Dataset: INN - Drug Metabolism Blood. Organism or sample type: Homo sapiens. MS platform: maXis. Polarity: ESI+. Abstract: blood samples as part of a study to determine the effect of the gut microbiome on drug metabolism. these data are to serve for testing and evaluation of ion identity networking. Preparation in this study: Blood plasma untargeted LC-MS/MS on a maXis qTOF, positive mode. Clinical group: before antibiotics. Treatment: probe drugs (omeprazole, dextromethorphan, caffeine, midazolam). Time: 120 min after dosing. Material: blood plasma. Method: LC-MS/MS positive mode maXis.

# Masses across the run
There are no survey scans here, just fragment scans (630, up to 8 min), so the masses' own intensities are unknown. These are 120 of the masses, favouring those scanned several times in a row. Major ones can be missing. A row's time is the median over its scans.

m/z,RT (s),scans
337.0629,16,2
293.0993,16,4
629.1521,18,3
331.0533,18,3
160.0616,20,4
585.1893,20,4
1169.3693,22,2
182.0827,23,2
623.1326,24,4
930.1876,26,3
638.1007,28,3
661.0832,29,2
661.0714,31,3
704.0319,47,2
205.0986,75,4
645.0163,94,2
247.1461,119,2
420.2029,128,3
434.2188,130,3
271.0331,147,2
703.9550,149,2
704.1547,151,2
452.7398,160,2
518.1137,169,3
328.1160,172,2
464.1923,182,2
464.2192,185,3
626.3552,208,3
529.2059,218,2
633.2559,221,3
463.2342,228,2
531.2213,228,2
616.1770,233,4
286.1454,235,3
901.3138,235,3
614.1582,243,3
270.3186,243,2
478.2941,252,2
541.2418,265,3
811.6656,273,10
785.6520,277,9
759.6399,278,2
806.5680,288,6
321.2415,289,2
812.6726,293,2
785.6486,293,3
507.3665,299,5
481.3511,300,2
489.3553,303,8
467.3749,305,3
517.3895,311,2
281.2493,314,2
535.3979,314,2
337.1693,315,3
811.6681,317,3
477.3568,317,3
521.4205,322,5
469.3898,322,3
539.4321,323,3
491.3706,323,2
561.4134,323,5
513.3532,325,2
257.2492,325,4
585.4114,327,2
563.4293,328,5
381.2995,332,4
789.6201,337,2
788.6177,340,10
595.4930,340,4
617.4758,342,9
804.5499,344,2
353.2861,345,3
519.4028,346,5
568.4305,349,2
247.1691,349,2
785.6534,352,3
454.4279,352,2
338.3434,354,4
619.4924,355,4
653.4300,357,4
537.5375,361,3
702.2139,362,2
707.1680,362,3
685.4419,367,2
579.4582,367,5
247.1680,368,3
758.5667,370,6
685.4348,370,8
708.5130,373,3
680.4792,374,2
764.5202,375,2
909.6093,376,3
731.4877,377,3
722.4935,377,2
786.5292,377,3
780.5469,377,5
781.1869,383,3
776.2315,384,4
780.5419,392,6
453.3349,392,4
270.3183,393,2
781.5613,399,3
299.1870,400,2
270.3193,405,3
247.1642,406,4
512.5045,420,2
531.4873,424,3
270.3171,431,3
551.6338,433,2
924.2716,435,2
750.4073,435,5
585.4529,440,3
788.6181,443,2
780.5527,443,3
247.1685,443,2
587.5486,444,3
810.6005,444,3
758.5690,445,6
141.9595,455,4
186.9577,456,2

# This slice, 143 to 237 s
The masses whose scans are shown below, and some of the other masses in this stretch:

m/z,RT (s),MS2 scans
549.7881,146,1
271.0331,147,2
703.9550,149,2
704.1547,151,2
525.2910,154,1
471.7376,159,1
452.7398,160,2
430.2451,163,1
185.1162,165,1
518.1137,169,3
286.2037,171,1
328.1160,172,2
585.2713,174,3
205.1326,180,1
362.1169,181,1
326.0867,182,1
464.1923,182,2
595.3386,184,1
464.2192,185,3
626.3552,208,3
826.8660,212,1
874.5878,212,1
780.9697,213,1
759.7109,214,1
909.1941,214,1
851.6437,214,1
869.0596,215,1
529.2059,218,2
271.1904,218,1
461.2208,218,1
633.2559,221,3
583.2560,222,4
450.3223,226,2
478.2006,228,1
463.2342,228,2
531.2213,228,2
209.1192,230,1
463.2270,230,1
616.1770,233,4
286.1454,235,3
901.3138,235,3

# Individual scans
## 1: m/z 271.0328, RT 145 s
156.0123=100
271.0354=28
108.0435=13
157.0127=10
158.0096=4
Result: [M+H]+, C9H10N4O2S2, Cc1nnc(NS(=O)(=O)c2ccc(N)cc2)s1, sulfamethizole [level 2].
Annotated peaks: 158.0096: C6H8NS2+ (C3H3N3O2 lost); 156.0123: C6H6NO2S+ (piece *S(=O)(=O)c1ccc(N)cc1); 108.0435: C6H6NO+ (C3H5N3OS2 lost)

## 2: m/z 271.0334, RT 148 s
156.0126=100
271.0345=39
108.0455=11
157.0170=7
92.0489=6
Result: sulfamethizole, C9H10N4O2S2, [M+H]+, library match (level 2). SMILES c1(C)nnc(NS(=O)(=O)c2ccc(N)cc2)s1.
Annotated peaks: 271.0345: precursor; 156.0126: C6H6NO2S+ (piece *S(=O)(=O)c1ccc(N)cc1); 108.0455: C6H6NO+ (C3H5N3OS2 lost); 92.0489: C6H6N+ (piece *c1ccc(N)cc1)

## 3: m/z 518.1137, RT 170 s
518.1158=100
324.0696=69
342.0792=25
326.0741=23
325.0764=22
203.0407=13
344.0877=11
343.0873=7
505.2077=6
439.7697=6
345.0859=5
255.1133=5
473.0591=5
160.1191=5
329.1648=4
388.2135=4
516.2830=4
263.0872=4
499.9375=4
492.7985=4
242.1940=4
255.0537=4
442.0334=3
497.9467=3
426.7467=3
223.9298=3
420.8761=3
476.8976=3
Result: Tentative composition C24H22ClFN3O7+. Estimated probability 0.59.
Annotated peaks: 518.1158: precursor; 473.0591: C22H15ClFN2O7+ (C2H7N lost); 203.0407: C4H12ClN2O5+
Possible structures for C24H21ClFN3O7 [M+H]+ (probability): 1-hydroxymidazolam beta-glucuronide, O=C(O)C1OC(OCc2ncc3n2-c2ccc(Cl)cc2C(c2ccccc2F)=NC3)C(O)C(O)C1O (32%); 4-hydroxymidazolam beta-glucuronide, Cc1ncc2n1-c1ccc(Cl)cc1C(c1ccccc1F)=NC2OC1OC(C(=O)O)C(O)C(O)C1O (15%); O=C(O)C1OC(OCc2cnc3n2-c2ccc(Cl)cc2C(c2ccccc2F)=NC3)C(O)C(O)C1O (10%); something else (43%)

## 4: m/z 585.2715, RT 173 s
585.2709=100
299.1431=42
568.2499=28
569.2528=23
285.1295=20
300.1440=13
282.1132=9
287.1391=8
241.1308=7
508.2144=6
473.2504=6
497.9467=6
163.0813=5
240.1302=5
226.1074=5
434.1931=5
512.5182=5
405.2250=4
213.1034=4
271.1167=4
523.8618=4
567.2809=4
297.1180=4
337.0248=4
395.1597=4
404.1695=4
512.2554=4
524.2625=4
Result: Tentative composition C33H37N4O6+. Estimated probability 0.68. Class: Tetrapyrroles and derivatives.
Annotated peaks: 585.2709: precursor; 568.2499: C33H34N3O6+ (NH3 lost); 512.2554: C31H34N3O4+ (C2H3NO2 lost); 508.2144: C32H30NO5+ (CH7N3O lost); 473.2504: C28H33N4O3+ (C5H4O3 lost); 434.1931: C26H28NO5+ (C7H9N3O lost); 299.1431: C22H19O+; 297.1180: C12H17N4O5+; 287.1391: C16H19N2O3+; 285.1295: C21H17O+; 282.1132: C17H16NO3+; 226.1074: C11H16NO4+; 213.1034: C13H13N2O+; 163.0813: C4H11N4O3+
Possible structures for C33H36N4O6 [M+H]+ (probability): C=CC1=C(C)C(=O)NC1=Cc1[nH]c(Cc2[nH]c(C=C3NC(=O)C(C)=C3C=C)c(C)c2CCC(=O)O)c(CCC(=O)O)c1C (9%); C=Cc1c(Cc2[nH]c(C=C3NC(=O)C(C)=C3CCC(=O)O)c(C)c2C=C)[nH]c(C=C2NC(=O)C(C)=C2CCC(=O)O)c1C (4%); C=Cc1c(Cc2[nH]c(C=C3NC(=O)C(CCC(=O)O)=C3C)c(C)c2C=C)[nH]c(C=C2NC(=O)C(CCC(=O)O)=C2C)c1C (3%); something else (84%)

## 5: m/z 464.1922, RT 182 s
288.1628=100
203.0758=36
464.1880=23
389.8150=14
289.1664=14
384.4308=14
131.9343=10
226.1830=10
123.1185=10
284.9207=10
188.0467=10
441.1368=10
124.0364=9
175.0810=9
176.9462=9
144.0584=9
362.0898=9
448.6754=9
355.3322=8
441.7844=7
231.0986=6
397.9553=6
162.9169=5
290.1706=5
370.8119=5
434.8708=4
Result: Ion C23H30NO9+, likely [M+H]+ of C23H29NO9; structure open. This scan alone may not settle the call. Estimated probability 0.89.
Annotated peaks: 464.1880: precursor; 362.0898: C17H16NO8+ (C6H14O lost); 288.1628: C17H22NO3+ (C6H8O6 lost); 123.1185: C9H15+
Possible structures for C23H29NO9 [M+H]+ (probability): COc1cc(C=CC=CC(=O)N2CCCCC2)ccc1OC1OC(C(=O)O)C(O)C(O)C1O (in silico) (18%); something else (82%)

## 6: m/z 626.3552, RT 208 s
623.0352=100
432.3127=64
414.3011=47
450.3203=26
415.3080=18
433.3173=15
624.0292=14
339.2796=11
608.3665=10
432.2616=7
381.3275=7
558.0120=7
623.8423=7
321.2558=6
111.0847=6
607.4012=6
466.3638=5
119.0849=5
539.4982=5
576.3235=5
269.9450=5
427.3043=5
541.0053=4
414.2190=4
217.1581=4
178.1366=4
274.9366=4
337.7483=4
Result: Ion C32H52NO11+, likely [M+H]+ of C32H51NO11; structure open. Estimated probability 0.79.
Annotated peaks: 576.3235: C31H46NO9+; 450.3203: C26H44NO5+ (C6H8O6 lost); 432.3127: C26H42NO4+ (C6H10O7 lost); 432.2616: C21H38NO8+ (C11H14O3 lost); 415.3080: C23H43O6+; 414.3011: C26H40NO3+; 321.2558: C24H33+; 217.1581: C15H21O+; 119.0849: C9H11+
Possible structures for C32H51NO11 [M+H]+ (probability): Glycochenodeoxycholic acid 3-glucuronide, CC(CCC(=O)NCC(=O)O)C1CCC2C3C(O)CC4CC(OC5OC(C(=O)O)C(O)C(O)C5O)CCC4(C)C3CCC12C (21%); something else (79%)

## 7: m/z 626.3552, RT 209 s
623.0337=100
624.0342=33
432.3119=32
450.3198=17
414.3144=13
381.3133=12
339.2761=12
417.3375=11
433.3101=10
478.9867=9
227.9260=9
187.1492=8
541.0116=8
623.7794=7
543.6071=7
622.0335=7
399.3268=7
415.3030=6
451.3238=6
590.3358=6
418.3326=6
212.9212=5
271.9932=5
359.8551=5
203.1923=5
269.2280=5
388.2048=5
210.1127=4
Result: Tentative composition C32H52NO11+. This scan alone may not settle the call. Some main peaks are unassigned, so the spectrum may be mixed.

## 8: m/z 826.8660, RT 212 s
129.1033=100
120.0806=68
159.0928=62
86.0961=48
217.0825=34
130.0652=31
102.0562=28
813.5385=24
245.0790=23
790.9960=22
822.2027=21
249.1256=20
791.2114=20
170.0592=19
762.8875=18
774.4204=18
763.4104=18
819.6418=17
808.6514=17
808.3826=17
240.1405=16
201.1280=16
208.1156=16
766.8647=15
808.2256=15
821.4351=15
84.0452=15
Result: By mass alone: 102.0562 C4H8NO2+, 86.0961 C5H12N+, 84.0452 C4H6NO+. Possible markers: 86.0961 (leucine or isoleucine immonium). No formula scored well. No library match.

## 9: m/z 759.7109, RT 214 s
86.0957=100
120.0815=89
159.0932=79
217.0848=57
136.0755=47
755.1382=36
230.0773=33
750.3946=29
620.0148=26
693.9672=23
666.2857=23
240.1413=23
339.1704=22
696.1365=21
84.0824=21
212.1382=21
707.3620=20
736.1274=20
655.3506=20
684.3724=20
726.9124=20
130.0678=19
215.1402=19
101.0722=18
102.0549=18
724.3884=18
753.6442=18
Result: By mass alone: 102.0549 C4H8NO2+, 101.0722 C4H9N2O+, 86.0957 C5H12N+, 84.0824 C5H10N+. Possible markers: 86.0957 (leucine or isoleucine immonium), 84.0824 (lysine or pipecolate immonium). No formula scored well. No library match.

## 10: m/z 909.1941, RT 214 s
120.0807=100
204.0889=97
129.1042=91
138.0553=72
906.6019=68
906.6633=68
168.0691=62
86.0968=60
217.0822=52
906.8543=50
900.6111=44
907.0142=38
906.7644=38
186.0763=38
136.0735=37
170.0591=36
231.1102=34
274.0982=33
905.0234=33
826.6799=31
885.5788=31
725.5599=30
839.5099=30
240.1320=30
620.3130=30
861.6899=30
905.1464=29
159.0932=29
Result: Tentative composition C28H49N2O27S2+. Estimated probability 0.58.
Annotated peaks: 186.0763: C8H12NO4+; 170.0591: C11H8NO+; 168.0691: C5H14NO3S+; 138.0553: C7H8NO2+; 120.0807: C8H10N+; 86.0968: C5H12N+
Possible structures for C28H48N2O27S2 [M+H]+ (probability): CC(=O)NC1C(OCC2OC(O)C(NC(C)=O)C(OC3OC(CO)C(O)C(O)C3O)C2O)OC(COS(=O)(=O)O)C(OC2OC(COS(=O)(=O)O)C(O)C(O)C2O)C1O (15%); CC(=O)NC1C(O)OC(COC2OC(CO)C(O)C(OC3OC(COS(=O)(=O)O)C(O)C(O)C3O)C2NC(C)=O)C(O)C1OC1OC(COS(=O)(=O)O)C(O)C(O)C1O (12%); GlcNAc(S)-Gal-GlcNAc(S)-Gal, CC(=O)NC1C(OC2C(O)C(CO)OC(OC3C(COS(=O)(=O)O)OC(OC4C(O)C(O)OC(CO)C4O)C(NC(C)=O)C3O)C2O)OC(COS(=O)(=O)O)C(O)C1O (6%); something else (67%)

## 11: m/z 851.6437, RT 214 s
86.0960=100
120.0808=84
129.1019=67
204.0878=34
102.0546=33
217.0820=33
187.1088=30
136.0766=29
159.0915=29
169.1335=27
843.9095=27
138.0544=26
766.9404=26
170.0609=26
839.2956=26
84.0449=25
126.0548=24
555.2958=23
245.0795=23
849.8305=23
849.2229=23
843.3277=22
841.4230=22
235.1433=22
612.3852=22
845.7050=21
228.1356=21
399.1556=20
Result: By mass alone: 102.0546 C4H8NO2+, 86.0960 C5H12N+, 84.0449 C4H6NO+. Possible markers: 86.0960 (leucine or isoleucine immonium), 84.0449 (glutamate or glutamine fragment). No formula scored well. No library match.

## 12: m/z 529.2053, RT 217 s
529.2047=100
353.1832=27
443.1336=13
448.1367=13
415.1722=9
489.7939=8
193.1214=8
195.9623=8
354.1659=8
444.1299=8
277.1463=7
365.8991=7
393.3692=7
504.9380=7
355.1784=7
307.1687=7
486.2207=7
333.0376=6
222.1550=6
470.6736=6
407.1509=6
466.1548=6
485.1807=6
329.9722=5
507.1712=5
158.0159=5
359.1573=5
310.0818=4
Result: Tentative composition C26H34NaO10+. This scan alone may not settle the call.

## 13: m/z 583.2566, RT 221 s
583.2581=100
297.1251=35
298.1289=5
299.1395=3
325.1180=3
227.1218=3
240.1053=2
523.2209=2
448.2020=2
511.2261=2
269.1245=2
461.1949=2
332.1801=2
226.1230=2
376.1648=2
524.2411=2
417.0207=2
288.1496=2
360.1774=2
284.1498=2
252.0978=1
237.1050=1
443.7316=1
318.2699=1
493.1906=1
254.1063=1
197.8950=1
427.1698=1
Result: Tentative composition C33H35N4O6+. Estimated probability 0.69.
Annotated peaks: 583.2581: precursor; 523.2209: C32H31N2O5+ (CH4N2O lost); 511.2261: C31H31N2O5+ (C2H4N2O lost); 448.2020: C29H26N3O2+ (C4H9NO4 lost); 376.1648: C22H22N3O3+; 299.1395: C17H19N2O3+; 288.1496: C19H18N3+; 284.1498: C14H22NO5+; 269.1245: C11H17N4O4+; 252.0978: C11H14N3O4+; 237.1050: C15H13N2O+; 227.1218: C7H19N2O6+; 226.1230: C15H16NO+
Possible structures for C33H34N4O6 [M+H]+ (probability): C=CC1=C(C)C(=O)NC1=Cc1[nH]c(Cc2[nH]c3c(c2CCC(=O)O)C(C)C2=C(C=C)C(=O)NC2=C3)c(CCC(=O)O)c1C (8%); COc1cn2c(c(Cc3c4n(cc(OC)c3=O)-c3c(ccnc3CC(C)C)C4O)c1=O)C(=O)c1ccnc(CC(C)C)c1-2 (in silico) (4%); something else (88%)

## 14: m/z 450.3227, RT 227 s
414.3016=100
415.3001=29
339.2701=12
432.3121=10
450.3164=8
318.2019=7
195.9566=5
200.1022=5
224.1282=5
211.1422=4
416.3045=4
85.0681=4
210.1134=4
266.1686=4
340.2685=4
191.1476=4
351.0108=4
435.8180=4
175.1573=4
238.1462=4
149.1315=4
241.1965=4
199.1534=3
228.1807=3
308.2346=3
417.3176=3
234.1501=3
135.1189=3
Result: Ion C26H44NO5+, likely [M+H]+ of C26H43NO5; structure open. Estimated probability 0.95.
Annotated peaks: 450.3164: precursor; 432.3121: C26H42NO4+ (H2O lost); 414.3016: C26H40NO3+ (2 H2O lost); 339.2701: C24H35O+; 224.1282: C12H18NO3+; 210.1134: C11H16NO3+

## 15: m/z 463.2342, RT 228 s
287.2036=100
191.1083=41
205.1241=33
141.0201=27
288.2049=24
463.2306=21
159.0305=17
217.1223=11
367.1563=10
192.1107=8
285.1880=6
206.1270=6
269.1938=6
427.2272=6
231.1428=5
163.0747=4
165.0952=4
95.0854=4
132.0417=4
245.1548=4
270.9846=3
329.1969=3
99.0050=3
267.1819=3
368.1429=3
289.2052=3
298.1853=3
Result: Ion formula C25H35O8+; adduct and structure open. Estimated probability 0.97.
Annotated peaks: 463.2306: precursor; 367.1563: C22H23O5+; 287.2036: C19H27O2+ (C6H8O6 lost); 285.1880: C19H25O2+ (C6H10O6 lost); 217.1223: C14H17O2+; 205.1241: C13H17O2+; 191.1083: C12H15O2+; 163.0747: C10H11O2+; 159.0305: C6H7O5+; 141.0201: C6H5O4+

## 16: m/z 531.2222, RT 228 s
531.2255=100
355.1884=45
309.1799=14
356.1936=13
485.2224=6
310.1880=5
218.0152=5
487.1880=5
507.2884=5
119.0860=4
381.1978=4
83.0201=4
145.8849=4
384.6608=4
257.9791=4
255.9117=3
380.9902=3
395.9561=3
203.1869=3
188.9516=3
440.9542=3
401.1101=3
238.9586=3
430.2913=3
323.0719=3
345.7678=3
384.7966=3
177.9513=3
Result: Tentative composition C26H36NaO10+. Estimated probability 0.57.
Annotated peaks: 531.2255: precursor; 355.1884: C20H28NaO4+ (C6H8O6 lost); 323.0719: C13H16NaO8+; 309.1799: C19H26NaO2+; 119.0860: C9H11+

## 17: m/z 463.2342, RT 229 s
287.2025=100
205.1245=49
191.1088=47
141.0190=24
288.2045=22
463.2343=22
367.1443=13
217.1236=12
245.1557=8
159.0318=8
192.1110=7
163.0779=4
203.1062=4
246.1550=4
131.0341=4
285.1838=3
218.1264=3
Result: Ion formula C25H35O8+; adduct and structure open. Estimated probability 0.97.
Annotated peaks: 463.2343: precursor; 287.2025: C19H27O2+ (C6H8O6 lost); 245.1557: C16H21O2+; 217.1236: C14H17O2+; 205.1245: C13H17O2+; 203.1062: C13H15O2+; 191.1088: C12H15O2+; 141.0190: C6H5O4+

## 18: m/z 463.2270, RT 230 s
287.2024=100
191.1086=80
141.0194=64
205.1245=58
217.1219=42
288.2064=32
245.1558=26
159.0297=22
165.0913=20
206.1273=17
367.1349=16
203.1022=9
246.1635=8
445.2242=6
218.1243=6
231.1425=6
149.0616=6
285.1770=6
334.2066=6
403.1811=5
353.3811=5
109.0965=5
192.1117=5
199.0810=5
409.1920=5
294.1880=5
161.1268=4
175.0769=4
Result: Ion formula C25H35O8+; adduct and structure open. Estimated probability 0.98.
Annotated peaks: 445.2242: C25H33O7+ (H2O lost); 367.1349: C18H23O8+ (C7H12 lost); 287.2024: C19H27O2+ (C6H8O6 lost); 245.1558: C16H21O2+; 217.1219: C14H17O2+; 205.1245: C13H17O2+; 199.0810: C6H15O7+; 191.1086: C12H15O2+; 175.0769: C11H11O2+; 165.0913: C10H13O2+; 159.0297: C6H7O5+; 149.0616: C9H9O2+; 141.0194: C6H5O4+

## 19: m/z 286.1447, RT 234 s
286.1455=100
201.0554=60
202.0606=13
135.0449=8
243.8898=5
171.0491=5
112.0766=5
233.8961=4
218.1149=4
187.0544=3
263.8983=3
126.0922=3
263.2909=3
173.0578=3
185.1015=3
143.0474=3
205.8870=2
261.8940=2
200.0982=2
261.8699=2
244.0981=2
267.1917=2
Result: Ion formula C17H20NO3+; adduct and structure open. Estimated probability 0.96.
Annotated peaks: 286.1455: precursor; 201.0554: C12H9O3+ (C5H11N lost); 173.0578: C11H9O2+ (C6H11NO lost); 143.0474: C10H7O+ (C7H13NO2 lost); 135.0449: C8H7O2+ (C9H13NO lost); 126.0922: C7H12NO+ (C10H8O2 lost); 112.0766: C6H10NO+ (C11H10O2 lost)

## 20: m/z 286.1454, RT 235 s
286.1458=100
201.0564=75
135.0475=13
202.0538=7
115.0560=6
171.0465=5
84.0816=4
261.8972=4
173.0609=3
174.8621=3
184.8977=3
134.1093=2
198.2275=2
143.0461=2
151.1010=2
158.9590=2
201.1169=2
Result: Ion formula C17H20NO3+; adduct and structure open. This scan alone may not settle the call. Estimated probability 0.98.
Annotated peaks: 286.1458: precursor; 201.0564: C12H9O3+ (C5H11N lost); 115.0560: C9H7+ (C8H13NO3 lost); 84.0816: C5H10N+

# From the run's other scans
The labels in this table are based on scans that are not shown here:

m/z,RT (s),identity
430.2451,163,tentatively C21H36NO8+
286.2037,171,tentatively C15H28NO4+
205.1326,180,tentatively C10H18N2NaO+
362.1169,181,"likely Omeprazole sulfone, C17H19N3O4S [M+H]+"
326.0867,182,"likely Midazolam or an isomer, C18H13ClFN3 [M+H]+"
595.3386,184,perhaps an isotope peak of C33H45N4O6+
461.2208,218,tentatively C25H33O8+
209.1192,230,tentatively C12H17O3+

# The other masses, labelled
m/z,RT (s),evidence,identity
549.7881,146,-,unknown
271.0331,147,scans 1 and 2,"putatively sulfamethizole, C9H10N4O2S2 [M+H]+, often an added standard"
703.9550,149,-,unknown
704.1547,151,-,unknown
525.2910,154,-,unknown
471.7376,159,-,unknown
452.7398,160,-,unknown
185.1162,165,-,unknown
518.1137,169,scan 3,tentatively C24H22ClFN3O7+
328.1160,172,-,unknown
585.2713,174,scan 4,tentatively C33H37N4O6+
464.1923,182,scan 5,probably C23H29NO9 [M+H]+
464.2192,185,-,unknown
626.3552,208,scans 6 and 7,probably C32H51NO11 [M+H]+
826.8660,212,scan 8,unknown
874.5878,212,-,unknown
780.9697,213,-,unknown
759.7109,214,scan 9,unknown
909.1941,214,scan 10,tentatively C28H49N2O27S2+
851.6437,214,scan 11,unknown
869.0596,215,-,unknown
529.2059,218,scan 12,tentatively C26H34NaO10+
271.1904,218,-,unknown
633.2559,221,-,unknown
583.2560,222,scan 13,tentatively C33H35N4O6+
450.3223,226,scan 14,probably C26H43NO5 [M+H]+
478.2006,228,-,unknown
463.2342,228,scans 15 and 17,C25H35O8+
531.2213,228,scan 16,tentatively C26H36NaO10+
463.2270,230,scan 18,C25H35O8+
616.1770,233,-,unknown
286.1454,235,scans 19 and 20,C17H20NO3+
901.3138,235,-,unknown